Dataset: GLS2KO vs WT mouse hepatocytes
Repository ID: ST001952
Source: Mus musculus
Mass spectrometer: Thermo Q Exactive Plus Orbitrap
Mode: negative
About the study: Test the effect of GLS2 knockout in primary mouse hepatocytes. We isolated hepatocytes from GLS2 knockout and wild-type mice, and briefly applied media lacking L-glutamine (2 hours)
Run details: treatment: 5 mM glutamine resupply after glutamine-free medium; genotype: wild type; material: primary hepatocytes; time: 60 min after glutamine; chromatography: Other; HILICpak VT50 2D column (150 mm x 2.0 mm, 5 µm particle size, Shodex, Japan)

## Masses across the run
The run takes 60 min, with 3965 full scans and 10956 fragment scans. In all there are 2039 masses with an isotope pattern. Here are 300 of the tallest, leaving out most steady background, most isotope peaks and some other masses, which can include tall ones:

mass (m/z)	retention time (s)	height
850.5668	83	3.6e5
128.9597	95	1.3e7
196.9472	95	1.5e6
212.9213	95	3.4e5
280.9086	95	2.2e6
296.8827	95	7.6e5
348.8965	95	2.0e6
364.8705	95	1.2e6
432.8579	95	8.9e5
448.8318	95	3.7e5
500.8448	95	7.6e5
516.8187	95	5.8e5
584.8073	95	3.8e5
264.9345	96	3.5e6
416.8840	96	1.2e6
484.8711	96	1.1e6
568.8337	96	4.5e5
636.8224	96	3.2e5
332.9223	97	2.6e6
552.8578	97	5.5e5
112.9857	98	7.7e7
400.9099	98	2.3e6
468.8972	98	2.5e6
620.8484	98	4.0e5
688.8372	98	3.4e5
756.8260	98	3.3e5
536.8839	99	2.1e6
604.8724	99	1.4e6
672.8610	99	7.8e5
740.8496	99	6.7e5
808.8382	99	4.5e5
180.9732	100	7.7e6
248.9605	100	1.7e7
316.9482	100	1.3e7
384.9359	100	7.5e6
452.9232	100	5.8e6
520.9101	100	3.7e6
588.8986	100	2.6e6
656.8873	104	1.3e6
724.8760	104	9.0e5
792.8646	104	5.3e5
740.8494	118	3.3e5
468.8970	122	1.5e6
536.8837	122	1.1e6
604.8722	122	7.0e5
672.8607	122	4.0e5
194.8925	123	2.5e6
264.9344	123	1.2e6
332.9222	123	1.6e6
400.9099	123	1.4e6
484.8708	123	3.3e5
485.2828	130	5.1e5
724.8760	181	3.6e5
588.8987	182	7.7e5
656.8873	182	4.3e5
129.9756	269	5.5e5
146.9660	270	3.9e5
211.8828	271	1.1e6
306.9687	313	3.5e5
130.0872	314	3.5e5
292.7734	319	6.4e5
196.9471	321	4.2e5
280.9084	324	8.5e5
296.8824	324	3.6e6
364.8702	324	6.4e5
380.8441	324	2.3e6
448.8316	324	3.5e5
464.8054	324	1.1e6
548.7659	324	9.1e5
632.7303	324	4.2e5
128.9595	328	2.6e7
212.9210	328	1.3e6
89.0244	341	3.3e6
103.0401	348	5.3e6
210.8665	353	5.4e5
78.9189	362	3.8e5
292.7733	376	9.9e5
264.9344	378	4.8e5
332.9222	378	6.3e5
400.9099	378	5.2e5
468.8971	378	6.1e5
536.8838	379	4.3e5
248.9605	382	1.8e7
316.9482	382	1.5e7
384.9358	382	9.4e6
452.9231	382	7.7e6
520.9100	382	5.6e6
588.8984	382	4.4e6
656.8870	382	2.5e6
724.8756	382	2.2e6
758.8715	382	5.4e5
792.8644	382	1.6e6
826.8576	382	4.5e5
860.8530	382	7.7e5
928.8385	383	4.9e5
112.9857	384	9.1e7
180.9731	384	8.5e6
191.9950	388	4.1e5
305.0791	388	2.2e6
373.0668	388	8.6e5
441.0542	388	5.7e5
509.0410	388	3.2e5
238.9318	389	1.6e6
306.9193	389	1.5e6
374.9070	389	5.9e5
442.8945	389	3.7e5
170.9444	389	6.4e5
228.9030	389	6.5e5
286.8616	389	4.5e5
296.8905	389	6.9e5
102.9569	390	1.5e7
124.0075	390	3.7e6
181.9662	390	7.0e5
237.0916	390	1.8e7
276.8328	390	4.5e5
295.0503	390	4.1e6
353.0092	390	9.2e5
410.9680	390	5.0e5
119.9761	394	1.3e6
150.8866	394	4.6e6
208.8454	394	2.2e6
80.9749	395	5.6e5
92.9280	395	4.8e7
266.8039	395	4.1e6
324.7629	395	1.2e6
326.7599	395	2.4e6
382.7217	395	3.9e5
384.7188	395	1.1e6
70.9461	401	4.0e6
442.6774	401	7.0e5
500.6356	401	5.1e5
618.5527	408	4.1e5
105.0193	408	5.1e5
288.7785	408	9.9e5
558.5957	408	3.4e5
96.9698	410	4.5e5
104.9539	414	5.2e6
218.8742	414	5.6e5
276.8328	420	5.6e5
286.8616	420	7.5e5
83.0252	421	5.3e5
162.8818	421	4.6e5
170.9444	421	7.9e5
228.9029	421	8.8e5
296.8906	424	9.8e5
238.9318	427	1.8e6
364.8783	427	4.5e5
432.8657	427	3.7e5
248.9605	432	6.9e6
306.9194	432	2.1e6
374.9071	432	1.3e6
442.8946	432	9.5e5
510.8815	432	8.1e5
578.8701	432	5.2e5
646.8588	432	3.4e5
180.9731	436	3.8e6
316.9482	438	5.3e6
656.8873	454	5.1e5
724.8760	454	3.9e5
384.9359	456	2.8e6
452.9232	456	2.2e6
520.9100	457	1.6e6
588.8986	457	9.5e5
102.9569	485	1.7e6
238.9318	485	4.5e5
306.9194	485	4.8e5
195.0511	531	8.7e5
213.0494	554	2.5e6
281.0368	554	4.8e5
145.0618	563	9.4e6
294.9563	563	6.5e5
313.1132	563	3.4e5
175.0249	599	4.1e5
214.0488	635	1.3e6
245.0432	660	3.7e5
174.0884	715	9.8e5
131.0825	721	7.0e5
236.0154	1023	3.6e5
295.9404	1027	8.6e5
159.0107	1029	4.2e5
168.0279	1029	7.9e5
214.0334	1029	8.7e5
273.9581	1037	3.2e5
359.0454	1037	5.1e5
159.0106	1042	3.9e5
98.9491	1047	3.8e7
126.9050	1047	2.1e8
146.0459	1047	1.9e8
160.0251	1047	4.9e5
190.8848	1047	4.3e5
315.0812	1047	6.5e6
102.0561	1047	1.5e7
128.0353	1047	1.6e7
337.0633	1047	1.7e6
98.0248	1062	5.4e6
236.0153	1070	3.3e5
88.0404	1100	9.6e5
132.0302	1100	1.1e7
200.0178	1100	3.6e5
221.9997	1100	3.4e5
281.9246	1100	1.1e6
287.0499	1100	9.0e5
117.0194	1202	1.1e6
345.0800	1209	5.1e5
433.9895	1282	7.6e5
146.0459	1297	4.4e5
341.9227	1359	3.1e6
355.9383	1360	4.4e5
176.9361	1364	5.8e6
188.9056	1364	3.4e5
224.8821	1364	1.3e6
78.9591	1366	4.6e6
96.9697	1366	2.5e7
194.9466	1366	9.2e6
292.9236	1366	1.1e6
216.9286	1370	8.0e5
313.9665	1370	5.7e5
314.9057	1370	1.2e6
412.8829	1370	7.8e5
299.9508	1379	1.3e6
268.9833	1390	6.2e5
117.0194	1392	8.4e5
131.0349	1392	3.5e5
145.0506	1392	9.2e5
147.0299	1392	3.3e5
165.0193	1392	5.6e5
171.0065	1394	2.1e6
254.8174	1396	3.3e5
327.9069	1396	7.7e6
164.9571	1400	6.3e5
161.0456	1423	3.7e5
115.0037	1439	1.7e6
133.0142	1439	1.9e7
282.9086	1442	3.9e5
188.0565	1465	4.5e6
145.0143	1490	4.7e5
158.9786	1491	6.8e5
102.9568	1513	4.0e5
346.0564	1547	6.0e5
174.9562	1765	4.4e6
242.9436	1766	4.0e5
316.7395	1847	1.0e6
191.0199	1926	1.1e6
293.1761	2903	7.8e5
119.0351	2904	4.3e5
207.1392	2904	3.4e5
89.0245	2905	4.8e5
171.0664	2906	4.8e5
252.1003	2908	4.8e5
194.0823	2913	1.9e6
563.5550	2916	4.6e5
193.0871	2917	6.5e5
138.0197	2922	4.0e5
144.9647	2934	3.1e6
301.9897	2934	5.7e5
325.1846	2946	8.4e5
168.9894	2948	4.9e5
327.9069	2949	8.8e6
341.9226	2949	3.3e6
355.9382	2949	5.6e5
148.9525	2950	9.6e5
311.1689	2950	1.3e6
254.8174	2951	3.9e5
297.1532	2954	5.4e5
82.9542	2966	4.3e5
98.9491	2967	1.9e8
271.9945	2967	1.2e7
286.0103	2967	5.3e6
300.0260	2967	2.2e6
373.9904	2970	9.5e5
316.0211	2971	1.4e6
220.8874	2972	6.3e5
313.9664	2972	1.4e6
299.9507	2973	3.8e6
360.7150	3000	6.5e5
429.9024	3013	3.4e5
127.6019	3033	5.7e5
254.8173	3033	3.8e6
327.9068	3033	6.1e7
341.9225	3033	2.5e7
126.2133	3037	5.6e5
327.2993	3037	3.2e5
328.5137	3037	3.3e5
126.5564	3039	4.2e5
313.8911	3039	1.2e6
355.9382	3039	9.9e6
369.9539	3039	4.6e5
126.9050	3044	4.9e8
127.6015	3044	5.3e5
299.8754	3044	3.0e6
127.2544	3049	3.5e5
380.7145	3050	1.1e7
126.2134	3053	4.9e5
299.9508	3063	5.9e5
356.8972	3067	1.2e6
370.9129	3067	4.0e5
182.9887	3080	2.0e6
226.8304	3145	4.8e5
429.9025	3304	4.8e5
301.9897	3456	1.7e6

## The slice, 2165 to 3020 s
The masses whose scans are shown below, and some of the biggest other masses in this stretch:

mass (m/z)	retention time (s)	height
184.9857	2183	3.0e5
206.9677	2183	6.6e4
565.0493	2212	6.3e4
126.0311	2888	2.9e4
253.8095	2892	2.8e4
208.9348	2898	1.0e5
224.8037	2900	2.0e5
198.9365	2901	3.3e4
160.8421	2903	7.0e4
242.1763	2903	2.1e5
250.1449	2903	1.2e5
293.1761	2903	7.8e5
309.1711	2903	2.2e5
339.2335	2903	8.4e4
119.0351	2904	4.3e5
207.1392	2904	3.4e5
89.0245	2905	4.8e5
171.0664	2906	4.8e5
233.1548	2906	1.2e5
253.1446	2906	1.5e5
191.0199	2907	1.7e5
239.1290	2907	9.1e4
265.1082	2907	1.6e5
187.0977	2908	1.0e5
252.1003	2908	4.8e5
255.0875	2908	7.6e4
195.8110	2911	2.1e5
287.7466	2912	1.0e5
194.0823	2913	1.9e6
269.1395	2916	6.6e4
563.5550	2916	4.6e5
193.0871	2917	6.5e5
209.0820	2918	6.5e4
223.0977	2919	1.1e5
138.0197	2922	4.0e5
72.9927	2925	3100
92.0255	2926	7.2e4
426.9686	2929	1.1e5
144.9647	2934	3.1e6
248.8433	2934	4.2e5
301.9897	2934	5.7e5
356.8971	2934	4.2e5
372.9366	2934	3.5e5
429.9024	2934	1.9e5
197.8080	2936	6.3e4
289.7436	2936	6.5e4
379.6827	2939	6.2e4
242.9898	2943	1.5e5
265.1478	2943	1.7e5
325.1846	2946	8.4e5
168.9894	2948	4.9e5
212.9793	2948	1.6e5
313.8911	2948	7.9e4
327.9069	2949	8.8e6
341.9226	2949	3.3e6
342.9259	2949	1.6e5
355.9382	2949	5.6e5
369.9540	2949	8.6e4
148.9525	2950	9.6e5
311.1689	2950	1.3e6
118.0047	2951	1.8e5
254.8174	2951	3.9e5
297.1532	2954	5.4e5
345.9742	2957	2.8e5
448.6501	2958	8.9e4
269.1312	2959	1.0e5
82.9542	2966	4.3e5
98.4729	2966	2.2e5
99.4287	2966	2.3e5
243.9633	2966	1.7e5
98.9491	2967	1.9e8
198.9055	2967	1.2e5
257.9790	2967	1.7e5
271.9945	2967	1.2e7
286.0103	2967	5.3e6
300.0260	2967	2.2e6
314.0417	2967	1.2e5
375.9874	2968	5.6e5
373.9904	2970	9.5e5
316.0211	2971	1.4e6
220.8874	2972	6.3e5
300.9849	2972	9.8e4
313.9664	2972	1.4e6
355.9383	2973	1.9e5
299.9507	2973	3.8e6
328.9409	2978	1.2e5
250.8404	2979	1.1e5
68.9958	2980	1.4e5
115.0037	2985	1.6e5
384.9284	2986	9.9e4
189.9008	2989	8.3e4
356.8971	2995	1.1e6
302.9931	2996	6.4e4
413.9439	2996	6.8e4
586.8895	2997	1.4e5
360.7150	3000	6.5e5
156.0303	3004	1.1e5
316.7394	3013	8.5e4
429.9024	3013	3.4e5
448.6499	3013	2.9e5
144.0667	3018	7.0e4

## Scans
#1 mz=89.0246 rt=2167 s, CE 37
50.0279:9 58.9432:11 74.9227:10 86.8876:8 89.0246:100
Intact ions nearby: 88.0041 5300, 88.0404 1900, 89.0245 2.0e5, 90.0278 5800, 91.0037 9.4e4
Ion formula probably C3H5O3-.

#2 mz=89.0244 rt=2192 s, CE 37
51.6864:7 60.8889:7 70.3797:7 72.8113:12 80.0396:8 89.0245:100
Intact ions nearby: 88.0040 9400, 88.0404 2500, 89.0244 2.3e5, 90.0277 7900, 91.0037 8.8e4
Ion formula probably C3H5O3-. This scan alone may not settle the call.

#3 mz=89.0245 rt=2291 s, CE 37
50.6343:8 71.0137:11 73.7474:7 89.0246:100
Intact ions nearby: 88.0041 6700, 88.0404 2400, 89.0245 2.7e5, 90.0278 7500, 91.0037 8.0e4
Composition C3H5O3-; not identified further. This scan alone may not settle the call.

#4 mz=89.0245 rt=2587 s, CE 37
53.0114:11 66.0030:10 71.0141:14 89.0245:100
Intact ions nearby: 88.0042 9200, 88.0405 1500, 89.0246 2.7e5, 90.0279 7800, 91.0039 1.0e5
Ion C3H5O3-, likely [M-H]- of C3H6O3; structure open.

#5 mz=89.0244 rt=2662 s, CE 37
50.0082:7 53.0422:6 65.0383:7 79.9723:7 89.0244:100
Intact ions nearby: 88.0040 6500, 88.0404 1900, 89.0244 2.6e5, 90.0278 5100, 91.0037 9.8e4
Ion formula probably C3H5O3-.

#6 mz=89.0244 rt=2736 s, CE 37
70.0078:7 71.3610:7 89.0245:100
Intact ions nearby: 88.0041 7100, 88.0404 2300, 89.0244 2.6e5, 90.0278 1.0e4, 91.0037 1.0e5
Composition C3H5O3-; not identified further. This scan alone may not settle the call.

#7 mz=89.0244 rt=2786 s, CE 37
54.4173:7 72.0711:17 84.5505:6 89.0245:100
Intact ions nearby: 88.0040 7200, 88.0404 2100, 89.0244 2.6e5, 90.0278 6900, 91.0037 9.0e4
Composition C3H5O3-; not identified further. This scan alone may not settle the call.

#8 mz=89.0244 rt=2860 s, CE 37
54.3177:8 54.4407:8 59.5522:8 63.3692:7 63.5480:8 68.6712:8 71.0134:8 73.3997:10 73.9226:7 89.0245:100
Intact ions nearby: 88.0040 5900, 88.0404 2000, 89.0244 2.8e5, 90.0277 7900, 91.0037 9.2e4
Ion formula probably C3H5O3-.

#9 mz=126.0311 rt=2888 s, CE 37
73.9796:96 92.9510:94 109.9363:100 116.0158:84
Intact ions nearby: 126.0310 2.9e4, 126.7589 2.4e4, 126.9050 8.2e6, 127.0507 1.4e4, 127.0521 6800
Ion formula probably C4H4N3O2-. Some main peaks are unassigned, so the spectrum may be mixed.

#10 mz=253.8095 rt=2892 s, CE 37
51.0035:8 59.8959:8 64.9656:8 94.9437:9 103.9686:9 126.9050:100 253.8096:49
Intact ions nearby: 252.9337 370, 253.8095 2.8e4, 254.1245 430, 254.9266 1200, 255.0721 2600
Reads as inorganic or metal-containing ion. Confidence 0.65.

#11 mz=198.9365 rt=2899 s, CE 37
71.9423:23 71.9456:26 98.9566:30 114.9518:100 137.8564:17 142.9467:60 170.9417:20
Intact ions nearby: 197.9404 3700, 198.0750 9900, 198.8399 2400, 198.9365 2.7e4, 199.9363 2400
Reads as inorganic or metal-containing ion. Confidence 0.80.

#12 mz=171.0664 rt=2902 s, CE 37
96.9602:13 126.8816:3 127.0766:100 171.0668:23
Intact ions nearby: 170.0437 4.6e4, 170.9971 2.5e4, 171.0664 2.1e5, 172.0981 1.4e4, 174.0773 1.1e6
Ion C8H11O4-, likely [M-H]- of C8H12O4; structure open. Confidence 0.91.
Peak formulas, by exact mass:
- 127.0766 C7H11O2-
- 171.0668 precursor
Candidates for C8H12O4 [M-H]-, with the chance of each:
- 1,4-Cyclohexanedicarboxylic acid, O=C(O)C1CCC(C(=O)O)CC1, p=10%
- 2-propan-2-ylpent-2-enedioic acid, CC(C)C(=CCC(=O)O)C(=O)O, p=3%
- 1-methylcyclopentane-1,2-dicarboxylic acid, CC1(C(=O)O)CCCC1C(=O)O, p=3%
- other, p=84%

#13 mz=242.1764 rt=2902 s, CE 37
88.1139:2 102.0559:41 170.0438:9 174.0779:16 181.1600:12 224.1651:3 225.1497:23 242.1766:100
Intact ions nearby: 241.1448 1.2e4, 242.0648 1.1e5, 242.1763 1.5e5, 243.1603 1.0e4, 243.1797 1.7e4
Ion C13H24NO3-, likely [M-H]- of C13H25NO3; structure open. Confidence 0.96.
Peak formulas, by exact mass:
- 88.1139 C5H14N-
- 102.0559 C4H8NO2-
- 181.1600 C12H21O-
- 224.1651 C13H22NO2-
- 225.1497 C13H21O3-
- 242.1766 precursor
Candidates for C13H25NO3 [M-H]-, with the chance of each:
- 2-amino-4-oxotridecanoic acid, CCCCCCCCCC(=O)CC(N)C(=O)O, p=9%
- C9:0 GABA, CCCCCCCCC(=O)NCCCC(=O)O (in silico), p=5%
- other, p=86%

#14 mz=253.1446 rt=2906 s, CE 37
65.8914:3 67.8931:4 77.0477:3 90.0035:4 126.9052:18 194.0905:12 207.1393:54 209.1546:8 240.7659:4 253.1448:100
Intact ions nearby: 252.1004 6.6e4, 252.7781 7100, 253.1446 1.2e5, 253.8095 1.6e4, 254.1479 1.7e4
Composition C14H21O4-; not identified further. Confidence 0.99.
Peak formulas, by exact mass:
- 207.1393 C13H19O2-
- 209.1546 C13H21O2-
- 253.1448 precursor

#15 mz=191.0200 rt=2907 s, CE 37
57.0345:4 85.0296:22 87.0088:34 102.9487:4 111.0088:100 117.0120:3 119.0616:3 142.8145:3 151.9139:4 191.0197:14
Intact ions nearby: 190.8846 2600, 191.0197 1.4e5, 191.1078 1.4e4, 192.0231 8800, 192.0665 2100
Level 2: Citric acid | C6H8O7 | [M-H]- | O=C(O)CC(O)(CC(=O)O)C(=O)O. Belongs to Organic acids and derivatives > Carboxylic acids and derivatives.
Peak formulas, by exact mass:
- 57.0345 C3H5O-
- 85.0296 C4H5O2-
- 87.0088 C3H3O3-
- 111.0088 C5H3O3-
- 191.0197 precursor

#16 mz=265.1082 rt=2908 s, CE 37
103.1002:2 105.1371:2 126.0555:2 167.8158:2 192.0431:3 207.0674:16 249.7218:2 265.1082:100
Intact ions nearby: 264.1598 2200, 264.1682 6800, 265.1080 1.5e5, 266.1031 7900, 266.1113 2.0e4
Ion formula probably C14H17O5-. Confidence 0.74.
Peak formulas, by exact mass:
- 192.0431 C10H8O4-•
- 207.0674 C11H11O4-
- 265.1082 precursor

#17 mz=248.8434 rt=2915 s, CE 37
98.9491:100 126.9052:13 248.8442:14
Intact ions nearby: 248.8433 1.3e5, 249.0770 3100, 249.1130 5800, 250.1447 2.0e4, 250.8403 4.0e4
Reads as inorganic or metal-containing ion. Confidence 0.65.

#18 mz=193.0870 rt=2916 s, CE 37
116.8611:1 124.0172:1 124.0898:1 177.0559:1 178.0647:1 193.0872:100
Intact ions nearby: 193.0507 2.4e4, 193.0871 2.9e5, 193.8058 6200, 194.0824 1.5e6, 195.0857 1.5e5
Composition C11H13O3-; not identified further. Confidence 0.94.
Peak formulas, by exact mass:
- 124.0172 C6H4O3-•
- 177.0559 C10H9O3-
- 178.0647 C10H10O3-•
- 193.0872 precursor
Candidates for C11H14O3 [M-H]-, with the chance of each:
- 6-methoxy-3,4-dimethyl-2,3-dihydro-1-benzofuran-5-ol, COc1cc2c(c(C)c1O)C(C)CO2, p=26%
- 1-(2-hydroxy-4-methoxy-3,6-dimethylphenyl)ethanone, COc1cc(C)c(C(C)=O)c(O)c1C, p=10%
- 2-(hydroxymethyl)-6-methoxy-3-[(E)-prop-1-enyl]phenol, CC=Cc1ccc(OC)c(O)c1CO, p=6%
- other, p=58%

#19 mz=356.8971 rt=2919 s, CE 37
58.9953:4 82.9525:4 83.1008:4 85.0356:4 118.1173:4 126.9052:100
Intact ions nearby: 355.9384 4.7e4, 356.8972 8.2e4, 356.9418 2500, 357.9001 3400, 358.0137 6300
Reads as inorganic or metal-containing ion. Confidence 0.65.

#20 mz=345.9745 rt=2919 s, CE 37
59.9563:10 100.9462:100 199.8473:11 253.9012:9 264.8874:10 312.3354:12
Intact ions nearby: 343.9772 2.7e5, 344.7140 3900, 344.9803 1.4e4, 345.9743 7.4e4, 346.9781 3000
Reads as inorganic or metal-containing ion. Confidence 0.65.

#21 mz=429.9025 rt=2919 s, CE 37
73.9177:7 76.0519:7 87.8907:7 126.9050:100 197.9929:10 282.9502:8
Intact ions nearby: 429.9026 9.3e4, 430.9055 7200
Reads as inorganic or metal-containing ion. Confidence 0.65.

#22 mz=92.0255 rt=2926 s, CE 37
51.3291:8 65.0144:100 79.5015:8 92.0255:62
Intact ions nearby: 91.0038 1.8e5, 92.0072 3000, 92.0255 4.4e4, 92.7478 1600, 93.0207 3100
Ion C4H2N3-, likely [M-H]- of C4H3N3; structure open. Confidence 0.93. Likely class: Organonitrogen compounds. This scan alone may not settle the call.
Peak formulas, by exact mass:
- 65.0144 C3HN2-
- 92.0255 precursor
Candidates for C4H3N3 [M-H]-, with the chance of each:
- 2-(aminomethylidene)propanedinitrile, N#CC(C#N)=CN, p=43%
- 2-aminobut-2-enedinitrile, N#CC=C(N)C#N, p=4%
- 1H-pyrazole-4-carbonitrile, N#Cc1cn[nH]c1, p=3%
- other, p=50%

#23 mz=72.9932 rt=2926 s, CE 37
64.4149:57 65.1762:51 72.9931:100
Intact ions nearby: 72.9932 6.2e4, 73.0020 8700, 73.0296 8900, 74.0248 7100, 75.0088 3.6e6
Composition C2HO3-; not identified further. May be an in-source fragment. Some main peaks are unassigned, so the spectrum may be mixed.

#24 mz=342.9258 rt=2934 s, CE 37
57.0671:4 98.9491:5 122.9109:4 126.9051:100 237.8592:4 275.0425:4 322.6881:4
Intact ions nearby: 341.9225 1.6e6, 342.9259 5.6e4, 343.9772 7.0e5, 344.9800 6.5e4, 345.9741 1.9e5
Reads as inorganic or metal-containing ion. Confidence 0.65.

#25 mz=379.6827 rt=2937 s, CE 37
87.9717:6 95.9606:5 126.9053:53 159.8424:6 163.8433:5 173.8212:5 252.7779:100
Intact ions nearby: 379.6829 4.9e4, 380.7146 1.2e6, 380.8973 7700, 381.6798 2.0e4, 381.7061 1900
Reads as inorganic or metal-containing ion. Confidence 0.65.

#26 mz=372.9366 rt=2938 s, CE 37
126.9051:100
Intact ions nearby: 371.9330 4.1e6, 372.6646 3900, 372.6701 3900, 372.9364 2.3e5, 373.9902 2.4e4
Reads as inorganic or metal-containing ion. Confidence 0.65.

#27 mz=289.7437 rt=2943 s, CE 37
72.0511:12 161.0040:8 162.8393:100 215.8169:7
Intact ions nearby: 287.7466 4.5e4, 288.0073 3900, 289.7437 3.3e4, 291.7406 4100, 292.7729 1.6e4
Reads as inorganic or metal-containing ion. Confidence 0.65.

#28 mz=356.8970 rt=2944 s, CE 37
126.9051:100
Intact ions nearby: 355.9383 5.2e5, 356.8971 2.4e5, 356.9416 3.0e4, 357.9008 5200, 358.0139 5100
Reads as inorganic or metal-containing ion. Confidence 0.65.

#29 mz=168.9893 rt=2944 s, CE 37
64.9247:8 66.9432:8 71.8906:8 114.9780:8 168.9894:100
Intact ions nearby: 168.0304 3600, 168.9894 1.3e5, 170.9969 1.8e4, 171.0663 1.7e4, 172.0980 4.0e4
Reads as inorganic or metal-containing ion. Confidence 0.65.

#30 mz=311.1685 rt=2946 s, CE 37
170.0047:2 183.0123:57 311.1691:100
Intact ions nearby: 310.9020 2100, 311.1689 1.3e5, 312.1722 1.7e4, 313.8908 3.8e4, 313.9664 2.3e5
Ion C17H27O3S-, likely [M-H]- of C17H28O3S; structure open. Confidence 0.99. Likely class: Benzene and substituted derivatives.
Peak formulas, by exact mass:
- 183.0123 C8H7O3S-
- 311.1691 precursor
Candidates for C17H28O3S [M-H]-, with the chance of each:
- 4-undecan-3-ylbenzenesulfonic acid, CCCCCCCCC(CC)c1ccc(S(=O)(=O)O)cc1, p=13%
- 4-undecan-6-ylbenzenesulfonic acid, CCCCCC(CCCCC)c1ccc(S(=O)(=O)O)cc1, p=11%
- C11-LAS, CCCCCCC(CCCC)c1ccc(S(=O)(=O)O)cc1, p=7%
- 4-undecan-2-ylbenzenesulfonic acid, CCCCCCCCCC(C)c1ccc(S(=O)(=O)O)cc1, p=7%
- other, p=62%

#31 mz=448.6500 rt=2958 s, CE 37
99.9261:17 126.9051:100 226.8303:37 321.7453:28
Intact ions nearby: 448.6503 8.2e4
Reads as inorganic or metal-containing ion. Confidence 0.80.

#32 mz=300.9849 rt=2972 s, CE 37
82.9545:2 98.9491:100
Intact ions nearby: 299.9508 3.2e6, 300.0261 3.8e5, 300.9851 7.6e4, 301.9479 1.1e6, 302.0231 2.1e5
Reads as inorganic or metal-containing ion. Confidence 0.65. The spectrum may be mixed.

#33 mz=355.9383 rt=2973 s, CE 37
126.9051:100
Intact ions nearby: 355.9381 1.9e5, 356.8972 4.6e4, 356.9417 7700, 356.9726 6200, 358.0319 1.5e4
Reads as inorganic or metal-containing ion. Confidence 0.65.

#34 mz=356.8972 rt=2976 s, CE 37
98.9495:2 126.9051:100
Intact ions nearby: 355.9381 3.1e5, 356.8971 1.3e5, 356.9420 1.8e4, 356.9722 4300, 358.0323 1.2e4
Reads as inorganic or metal-containing ion. Confidence 0.65.

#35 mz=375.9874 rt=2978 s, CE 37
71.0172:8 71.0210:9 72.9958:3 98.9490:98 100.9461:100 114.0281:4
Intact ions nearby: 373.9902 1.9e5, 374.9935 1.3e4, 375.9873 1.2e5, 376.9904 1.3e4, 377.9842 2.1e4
Reads as inorganic or metal-containing ion. Confidence 0.65.

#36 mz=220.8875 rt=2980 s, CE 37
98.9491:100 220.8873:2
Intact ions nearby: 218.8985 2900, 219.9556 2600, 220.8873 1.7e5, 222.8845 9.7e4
Reads as inorganic or metal-containing ion. Confidence 0.65.

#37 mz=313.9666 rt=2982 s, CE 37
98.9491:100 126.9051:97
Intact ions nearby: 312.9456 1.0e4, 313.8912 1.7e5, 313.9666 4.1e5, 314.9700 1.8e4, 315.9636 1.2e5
Reads as inorganic or metal-containing ion. Confidence 0.65.

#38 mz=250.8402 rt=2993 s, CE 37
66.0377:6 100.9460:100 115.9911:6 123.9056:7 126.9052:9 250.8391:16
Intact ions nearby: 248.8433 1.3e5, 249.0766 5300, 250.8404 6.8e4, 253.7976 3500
Reads as inorganic or metal-containing ion. Confidence 0.65.

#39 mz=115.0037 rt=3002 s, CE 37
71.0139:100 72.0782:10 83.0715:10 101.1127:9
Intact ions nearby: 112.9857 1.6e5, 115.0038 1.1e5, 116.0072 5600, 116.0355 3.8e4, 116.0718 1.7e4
Ion C4H3O4-, likely [M-H]- of C4H4O4; structure open. Confidence 0.98.
Peak formulas, by exact mass:
- 71.0139 C3H3O2-
Candidates for C4H4O4 [M-H]-, with the chance of each:
- Fumaric acid, O=C(O)C=CC(=O)O, p=48%
- 2-methyl-3-oxooxirane-2-carboxylic acid, CC1(C(=O)O)OC1=O, p=7%
- 3-hydroxy-4-oxobut-2-enoic acid, O=CC(O)=CC(=O)O, p=7%
- other, p=38%

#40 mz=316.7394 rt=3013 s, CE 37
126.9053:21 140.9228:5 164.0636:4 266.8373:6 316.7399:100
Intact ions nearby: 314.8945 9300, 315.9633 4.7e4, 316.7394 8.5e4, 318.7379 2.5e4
Reads as inorganic or metal-containing ion. Confidence 0.65.

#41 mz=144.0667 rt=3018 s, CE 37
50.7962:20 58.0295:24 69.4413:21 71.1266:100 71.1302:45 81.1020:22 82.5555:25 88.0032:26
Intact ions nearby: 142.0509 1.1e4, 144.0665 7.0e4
Ion C6H10NO3-, likely [M-H]- of C6H11NO3; structure open. Some main peaks are unassigned, so the spectrum may be mixed.

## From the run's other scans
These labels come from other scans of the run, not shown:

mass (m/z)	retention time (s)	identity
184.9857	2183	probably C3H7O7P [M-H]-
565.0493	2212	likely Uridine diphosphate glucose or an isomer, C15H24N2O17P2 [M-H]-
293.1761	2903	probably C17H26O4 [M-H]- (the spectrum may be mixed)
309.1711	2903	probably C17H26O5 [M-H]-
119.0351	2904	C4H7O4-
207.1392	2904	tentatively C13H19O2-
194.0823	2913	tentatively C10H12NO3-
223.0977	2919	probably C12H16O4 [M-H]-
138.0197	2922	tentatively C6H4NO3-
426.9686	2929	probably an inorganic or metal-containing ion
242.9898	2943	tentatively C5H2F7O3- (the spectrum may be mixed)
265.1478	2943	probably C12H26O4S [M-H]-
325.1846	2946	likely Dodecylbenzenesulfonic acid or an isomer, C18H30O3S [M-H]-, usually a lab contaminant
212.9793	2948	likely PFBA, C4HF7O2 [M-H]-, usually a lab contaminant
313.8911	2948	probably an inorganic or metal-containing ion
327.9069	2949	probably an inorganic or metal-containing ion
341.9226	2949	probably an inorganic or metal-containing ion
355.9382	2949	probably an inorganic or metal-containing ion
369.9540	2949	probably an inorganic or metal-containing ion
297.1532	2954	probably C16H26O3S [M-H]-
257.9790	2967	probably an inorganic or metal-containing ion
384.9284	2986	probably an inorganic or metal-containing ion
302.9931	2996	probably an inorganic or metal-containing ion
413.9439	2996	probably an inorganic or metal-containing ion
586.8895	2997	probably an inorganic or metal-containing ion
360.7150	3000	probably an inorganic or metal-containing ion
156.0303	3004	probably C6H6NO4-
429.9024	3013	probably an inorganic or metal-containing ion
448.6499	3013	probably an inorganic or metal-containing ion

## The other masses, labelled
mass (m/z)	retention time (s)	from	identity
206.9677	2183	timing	probably [M+Na-2H]- of the molecule that gives 184.9857 (C3H7O7P)
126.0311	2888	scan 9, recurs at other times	tentatively C4H4N3O2- (the spectrum may be mixed) (perhaps background, or a peak's tail)
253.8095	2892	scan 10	probably an inorganic or metal-containing ion
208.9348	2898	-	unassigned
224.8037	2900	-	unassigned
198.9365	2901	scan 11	probably an inorganic or metal-containing ion
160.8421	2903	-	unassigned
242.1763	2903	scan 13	probably C13H25NO3 [M-H]-
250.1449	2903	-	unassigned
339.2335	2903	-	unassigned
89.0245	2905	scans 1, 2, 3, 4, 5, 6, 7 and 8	probably C3H6O3 [M-H]-
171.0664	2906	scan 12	probably C8H12O4 [M-H]-
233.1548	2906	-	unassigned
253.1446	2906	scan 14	C14H21O4-
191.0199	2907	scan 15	putatively Citric acid, C6H8O7 [M-H]-
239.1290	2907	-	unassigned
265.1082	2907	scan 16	tentatively C14H17O5-
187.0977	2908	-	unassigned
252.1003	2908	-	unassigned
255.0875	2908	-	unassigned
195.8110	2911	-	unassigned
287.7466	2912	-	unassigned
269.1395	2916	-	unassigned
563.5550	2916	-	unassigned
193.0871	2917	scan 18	C11H13O3-
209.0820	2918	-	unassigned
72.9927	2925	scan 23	probably C2HO3- (the spectrum may be mixed)
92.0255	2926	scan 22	probably C4H3N3 [M-H]-
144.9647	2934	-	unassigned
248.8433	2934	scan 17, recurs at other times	probably an inorganic or metal-containing ion (perhaps background, or a peak's tail)
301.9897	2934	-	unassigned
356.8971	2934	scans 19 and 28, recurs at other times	probably an inorganic or metal-containing ion (perhaps background, or a peak's tail)
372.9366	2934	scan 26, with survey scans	probably an isotope peak of 371.9333
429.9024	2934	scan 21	probably an inorganic or metal-containing ion
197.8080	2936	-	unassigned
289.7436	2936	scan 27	probably an inorganic or metal-containing ion
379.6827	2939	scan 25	probably an inorganic or metal-containing ion
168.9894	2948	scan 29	probably an inorganic or metal-containing ion
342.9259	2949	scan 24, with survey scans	probably an isotope peak of 341.9226
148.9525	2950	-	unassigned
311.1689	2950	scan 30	probably C17H28O3S [M-H]-
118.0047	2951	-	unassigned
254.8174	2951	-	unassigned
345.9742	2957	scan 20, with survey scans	probably an isotope peak of 343.9772
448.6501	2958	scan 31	probably an inorganic or metal-containing ion
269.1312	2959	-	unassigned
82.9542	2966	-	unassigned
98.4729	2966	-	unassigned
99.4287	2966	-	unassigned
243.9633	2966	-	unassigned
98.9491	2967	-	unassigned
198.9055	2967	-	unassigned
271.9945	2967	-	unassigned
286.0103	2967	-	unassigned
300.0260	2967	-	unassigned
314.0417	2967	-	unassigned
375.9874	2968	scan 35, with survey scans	probably an isotope peak of 373.9904
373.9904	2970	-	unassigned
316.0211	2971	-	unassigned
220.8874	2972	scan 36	probably an inorganic or metal-containing ion
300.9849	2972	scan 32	probably an inorganic or metal-containing ion
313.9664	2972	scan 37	probably an inorganic or metal-containing ion
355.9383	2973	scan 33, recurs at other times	probably an inorganic or metal-containing ion (perhaps background, or a peak's tail)
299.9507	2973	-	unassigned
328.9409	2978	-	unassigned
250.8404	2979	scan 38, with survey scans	probably an isotope peak of 248.8433
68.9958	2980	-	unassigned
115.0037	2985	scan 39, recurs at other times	probably C4H4O4 [M-H]- (perhaps background, or a peak's tail)
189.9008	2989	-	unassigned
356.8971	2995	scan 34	probably an inorganic or metal-containing ion
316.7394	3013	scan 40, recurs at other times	probably an inorganic or metal-containing ion (perhaps background, or a peak's tail)
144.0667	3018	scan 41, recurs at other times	probably C6H11NO3 [M-H]- (the spectrum may be mixed) (perhaps background, or a peak's tail)

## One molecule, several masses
- At 2183 s, 2 masses probably come from one molecule, C3H7O7P: 184.9857 [M-H]- and 206.9677 [M+Na-2H]-.